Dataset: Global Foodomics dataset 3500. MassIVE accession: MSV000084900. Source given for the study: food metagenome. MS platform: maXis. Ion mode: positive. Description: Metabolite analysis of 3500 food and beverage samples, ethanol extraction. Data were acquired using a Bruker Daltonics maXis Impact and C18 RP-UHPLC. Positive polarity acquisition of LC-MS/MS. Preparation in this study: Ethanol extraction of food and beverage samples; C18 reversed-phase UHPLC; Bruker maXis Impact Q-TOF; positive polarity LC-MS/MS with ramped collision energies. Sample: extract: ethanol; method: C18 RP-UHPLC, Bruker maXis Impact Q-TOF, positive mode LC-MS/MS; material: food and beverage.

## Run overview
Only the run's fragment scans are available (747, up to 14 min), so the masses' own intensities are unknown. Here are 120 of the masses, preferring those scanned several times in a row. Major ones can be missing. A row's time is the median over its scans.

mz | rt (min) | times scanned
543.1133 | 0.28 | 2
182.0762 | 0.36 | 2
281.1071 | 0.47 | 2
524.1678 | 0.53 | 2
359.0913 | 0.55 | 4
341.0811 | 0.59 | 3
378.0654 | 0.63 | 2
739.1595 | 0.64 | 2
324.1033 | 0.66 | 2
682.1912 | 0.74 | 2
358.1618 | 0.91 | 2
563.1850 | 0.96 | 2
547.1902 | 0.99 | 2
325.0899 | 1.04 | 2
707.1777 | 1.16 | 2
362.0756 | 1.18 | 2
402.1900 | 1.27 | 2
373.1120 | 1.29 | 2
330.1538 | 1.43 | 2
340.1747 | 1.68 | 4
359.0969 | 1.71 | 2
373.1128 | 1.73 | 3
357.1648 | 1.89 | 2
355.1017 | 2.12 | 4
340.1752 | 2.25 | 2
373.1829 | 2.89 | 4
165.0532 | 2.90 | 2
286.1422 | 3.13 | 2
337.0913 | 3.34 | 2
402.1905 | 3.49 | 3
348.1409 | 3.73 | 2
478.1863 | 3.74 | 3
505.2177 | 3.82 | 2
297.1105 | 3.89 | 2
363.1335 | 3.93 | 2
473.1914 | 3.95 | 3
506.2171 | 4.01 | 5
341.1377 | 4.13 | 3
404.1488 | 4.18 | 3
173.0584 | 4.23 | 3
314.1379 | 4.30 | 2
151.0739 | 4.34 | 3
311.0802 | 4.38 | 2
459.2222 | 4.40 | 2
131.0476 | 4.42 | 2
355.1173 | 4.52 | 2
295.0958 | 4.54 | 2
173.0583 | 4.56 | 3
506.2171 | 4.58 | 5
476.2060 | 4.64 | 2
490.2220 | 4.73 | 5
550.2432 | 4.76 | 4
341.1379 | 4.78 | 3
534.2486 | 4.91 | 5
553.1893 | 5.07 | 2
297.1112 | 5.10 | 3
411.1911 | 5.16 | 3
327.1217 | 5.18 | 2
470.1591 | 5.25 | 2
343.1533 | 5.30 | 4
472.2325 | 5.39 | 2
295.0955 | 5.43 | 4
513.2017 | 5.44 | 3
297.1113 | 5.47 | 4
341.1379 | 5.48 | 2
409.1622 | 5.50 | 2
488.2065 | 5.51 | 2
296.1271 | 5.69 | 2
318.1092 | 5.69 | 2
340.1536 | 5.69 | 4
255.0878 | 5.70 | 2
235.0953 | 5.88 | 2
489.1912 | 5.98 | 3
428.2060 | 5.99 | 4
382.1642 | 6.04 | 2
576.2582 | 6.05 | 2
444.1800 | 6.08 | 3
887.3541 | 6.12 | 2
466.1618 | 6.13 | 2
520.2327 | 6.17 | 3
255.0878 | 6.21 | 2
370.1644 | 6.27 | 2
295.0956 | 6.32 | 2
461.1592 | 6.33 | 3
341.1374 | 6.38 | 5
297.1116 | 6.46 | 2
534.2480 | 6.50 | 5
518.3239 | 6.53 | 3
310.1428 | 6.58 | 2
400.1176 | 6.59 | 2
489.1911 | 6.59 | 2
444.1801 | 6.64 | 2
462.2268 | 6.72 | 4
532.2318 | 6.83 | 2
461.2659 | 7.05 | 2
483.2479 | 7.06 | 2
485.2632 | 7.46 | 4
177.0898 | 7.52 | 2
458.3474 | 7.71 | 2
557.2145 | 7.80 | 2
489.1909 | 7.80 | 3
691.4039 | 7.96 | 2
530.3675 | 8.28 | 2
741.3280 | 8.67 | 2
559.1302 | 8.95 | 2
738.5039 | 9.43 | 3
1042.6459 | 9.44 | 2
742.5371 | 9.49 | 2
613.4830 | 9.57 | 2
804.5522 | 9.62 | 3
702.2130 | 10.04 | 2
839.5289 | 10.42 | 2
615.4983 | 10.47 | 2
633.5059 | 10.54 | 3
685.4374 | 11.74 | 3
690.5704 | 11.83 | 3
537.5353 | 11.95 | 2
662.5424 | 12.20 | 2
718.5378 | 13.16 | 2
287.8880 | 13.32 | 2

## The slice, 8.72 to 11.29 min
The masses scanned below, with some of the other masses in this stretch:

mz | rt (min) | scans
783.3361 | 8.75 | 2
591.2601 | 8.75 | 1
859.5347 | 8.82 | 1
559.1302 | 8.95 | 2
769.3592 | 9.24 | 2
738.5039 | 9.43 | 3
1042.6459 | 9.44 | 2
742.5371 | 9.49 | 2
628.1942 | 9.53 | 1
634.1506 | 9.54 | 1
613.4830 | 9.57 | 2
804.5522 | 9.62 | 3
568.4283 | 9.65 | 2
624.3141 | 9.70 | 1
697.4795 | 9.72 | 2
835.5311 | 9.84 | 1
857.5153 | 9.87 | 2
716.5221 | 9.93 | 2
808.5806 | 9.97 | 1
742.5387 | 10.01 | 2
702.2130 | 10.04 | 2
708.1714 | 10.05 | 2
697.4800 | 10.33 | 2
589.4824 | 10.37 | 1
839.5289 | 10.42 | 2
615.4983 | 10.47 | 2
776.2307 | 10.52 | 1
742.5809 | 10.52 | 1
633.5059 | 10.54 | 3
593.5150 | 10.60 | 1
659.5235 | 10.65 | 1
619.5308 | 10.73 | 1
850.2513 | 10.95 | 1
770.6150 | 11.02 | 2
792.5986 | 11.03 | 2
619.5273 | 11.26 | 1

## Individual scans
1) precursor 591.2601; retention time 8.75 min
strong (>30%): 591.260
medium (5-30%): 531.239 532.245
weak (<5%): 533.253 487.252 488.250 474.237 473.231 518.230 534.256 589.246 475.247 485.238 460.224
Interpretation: Best ion formula, uncertain: C25H44NaO14+. This scan alone may not settle the call. (p = 0.85)

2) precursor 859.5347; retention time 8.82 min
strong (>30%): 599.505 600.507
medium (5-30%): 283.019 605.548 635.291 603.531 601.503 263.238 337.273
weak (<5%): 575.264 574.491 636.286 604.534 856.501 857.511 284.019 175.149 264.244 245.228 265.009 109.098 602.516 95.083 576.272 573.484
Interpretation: Tentatively the lipid PI 36:4 (C45H79O13P, [M+H]+). (p = 0.58)

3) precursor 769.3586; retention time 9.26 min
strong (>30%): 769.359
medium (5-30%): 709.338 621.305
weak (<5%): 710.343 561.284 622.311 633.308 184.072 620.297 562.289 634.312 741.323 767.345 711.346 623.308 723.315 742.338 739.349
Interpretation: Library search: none. Formula: undetermined. Precursor loses C2H4 to 741.323, C2H4O2 to 709.338.

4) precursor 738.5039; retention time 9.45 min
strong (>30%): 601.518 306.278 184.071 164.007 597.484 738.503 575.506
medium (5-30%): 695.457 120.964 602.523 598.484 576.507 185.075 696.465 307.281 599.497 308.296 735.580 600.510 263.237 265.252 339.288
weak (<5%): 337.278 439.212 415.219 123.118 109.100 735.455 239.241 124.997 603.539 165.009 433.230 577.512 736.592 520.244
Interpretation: Best ion formula, uncertain: C39H74NNaO8P+. (p = 0.80) Likely class: Glycerophospholipids.

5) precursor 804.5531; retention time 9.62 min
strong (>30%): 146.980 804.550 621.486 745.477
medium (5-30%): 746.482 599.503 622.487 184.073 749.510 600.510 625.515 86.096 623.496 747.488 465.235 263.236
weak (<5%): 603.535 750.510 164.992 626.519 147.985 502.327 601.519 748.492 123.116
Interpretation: Best ion formula, uncertain: C44H80NNaO8P+. (p = 0.77) Likely class: Glycerophospholipids.

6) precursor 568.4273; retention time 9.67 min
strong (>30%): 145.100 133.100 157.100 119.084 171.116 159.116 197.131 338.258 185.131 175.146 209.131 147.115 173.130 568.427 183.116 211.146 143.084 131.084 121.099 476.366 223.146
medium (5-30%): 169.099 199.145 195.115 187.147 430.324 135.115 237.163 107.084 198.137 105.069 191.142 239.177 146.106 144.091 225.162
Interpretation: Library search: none. Ranked ion formulas (unconfirmed): C31H58N3O6+, score 0.08.

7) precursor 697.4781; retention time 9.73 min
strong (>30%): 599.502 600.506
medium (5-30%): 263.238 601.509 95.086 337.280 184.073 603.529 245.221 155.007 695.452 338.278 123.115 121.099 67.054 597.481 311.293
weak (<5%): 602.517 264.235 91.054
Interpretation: Tentatively the lipid PA 36:4 (C39H69O8P, [M+H]+). (p = 0.50)

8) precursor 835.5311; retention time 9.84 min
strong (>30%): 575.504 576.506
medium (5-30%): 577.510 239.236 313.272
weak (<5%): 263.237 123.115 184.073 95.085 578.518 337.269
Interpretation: Tentatively the lipid PI 34:2 (C43H79O13P, [M+H]+). (p = 0.64)

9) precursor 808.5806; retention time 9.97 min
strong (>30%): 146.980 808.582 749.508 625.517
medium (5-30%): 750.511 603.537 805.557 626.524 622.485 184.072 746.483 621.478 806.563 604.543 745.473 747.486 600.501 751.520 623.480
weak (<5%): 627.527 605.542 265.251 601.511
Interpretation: Assigned ions: 749.508 C41H75NaO8P+, 146.980 C2H5NaO4P+. The ion is C44H84NNaO8P+. (p = 0.95) Likely class: Glycerophospholipids.

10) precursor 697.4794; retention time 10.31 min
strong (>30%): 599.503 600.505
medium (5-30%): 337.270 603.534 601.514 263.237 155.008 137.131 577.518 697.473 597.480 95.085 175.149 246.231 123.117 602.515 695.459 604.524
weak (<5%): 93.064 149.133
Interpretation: Assigned ions: 599.503 C39H67O4+, 337.270 C21H37O3+. Tentatively the lipid PA 36:4 (C39H69O8P, [M+H]+). (p = 0.51)

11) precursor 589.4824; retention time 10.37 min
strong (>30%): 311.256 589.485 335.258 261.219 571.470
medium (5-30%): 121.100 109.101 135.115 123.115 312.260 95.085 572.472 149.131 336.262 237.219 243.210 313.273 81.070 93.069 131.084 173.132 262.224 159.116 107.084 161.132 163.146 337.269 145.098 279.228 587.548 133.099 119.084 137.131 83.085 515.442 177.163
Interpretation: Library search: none. Ranked ion formulas (unconfirmed): C37H65O5+, score 0.84. Precursor loses H2O to 571.470. Small ions: 109.101 C8H13+, 93.069 C7H9+, 83.085 C6H11+, 81.070 C6H9+.

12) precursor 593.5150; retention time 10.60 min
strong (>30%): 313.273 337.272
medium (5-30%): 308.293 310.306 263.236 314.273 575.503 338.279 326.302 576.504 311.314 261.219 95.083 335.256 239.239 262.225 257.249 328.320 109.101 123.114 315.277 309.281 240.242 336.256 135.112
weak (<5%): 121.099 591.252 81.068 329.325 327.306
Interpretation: Ion C37H69O5+, likely [M+H]+ of C37H68O5; structure open. (p = 0.94) Likely class: Glycerolipids.

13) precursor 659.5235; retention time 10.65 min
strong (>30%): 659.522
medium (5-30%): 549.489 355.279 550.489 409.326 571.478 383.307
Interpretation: Ion C39H72NaO6+, likely [M+Na]+ of C39H72O6; structure open. (p = 0.86) Likely class: Glycerolipids. This scan alone may not settle the call.

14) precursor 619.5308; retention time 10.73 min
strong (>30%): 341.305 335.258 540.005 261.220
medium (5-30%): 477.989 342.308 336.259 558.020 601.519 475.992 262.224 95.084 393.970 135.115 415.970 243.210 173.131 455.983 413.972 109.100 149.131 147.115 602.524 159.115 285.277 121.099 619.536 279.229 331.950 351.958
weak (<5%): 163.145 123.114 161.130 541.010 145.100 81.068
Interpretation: Assigned product ions: 601.519 C39H69O4+, 341.305 C21H41O3+, 335.258 C21H35O3+, 261.220 C18H29O+, 135.115 C10H15+, 95.084 C7H11+. Best ion formula, uncertain: C39H71O5+.

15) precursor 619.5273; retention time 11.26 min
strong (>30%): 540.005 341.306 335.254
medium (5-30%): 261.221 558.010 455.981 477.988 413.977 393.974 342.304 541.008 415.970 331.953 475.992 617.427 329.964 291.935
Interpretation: The ion is C39H71O5+. Much of the strong signal is not assigned to this ion.

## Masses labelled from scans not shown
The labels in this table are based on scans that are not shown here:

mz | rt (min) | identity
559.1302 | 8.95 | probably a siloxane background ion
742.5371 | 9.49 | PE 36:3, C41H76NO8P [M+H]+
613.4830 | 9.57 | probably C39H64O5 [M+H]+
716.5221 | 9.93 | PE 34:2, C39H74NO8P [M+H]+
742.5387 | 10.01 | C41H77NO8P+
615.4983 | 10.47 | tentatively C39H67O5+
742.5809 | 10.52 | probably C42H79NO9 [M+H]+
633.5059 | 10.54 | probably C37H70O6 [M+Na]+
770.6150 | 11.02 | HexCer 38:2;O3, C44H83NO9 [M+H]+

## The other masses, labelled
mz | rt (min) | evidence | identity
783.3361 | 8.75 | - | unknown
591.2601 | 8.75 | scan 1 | tentatively C25H44NaO14+
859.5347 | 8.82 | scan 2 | tentatively PI 36:4, C45H79O13P [M+H]+
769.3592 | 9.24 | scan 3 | unknown
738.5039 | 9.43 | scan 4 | tentatively C39H74NNaO8P+
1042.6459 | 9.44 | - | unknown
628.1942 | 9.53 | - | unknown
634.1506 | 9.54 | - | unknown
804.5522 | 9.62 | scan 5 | tentatively C44H80NNaO8P+
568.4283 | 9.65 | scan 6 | unknown
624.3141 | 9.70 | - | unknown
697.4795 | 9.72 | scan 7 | tentatively PA 36:4, C39H69O8P [M+H]+
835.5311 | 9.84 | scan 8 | tentatively PI 34:2, C43H79O13P [M+H]+
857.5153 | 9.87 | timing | probably [M+Na]+ of the molecule that gives 835.5311 (tentatively PI 34:2)
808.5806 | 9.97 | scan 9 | C44H84NNaO8P+
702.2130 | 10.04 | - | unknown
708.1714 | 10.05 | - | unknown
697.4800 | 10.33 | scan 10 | tentatively PA 36:4, C39H69O8P [M+H]+
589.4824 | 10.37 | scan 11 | unknown
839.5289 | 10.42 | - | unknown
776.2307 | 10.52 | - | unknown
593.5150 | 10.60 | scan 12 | probably C37H68O5 [M+H]+
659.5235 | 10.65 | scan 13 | probably C39H72O6 [M+Na]+
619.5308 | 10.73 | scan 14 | tentatively C39H71O5+
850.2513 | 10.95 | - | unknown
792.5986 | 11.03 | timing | probably [M+Na]+ of the molecule that gives 770.6150 (HexCer 38:2;O3)
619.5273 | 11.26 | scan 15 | probably C39H71O5+ (the spectrum may be mixed)

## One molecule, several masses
- At 9.84 min, 2 masses probably come from one molecule, tentatively PI 34:2 (C43H79O13P): 835.5311 [M+H]+ and 857.5153 [M+Na]+.
- At 11.02 min, 2 masses probably come from one molecule, HexCer 38:2;O3 (C44H83NO9): 770.6150 [M+H]+ and 792.5986 [M+Na]+.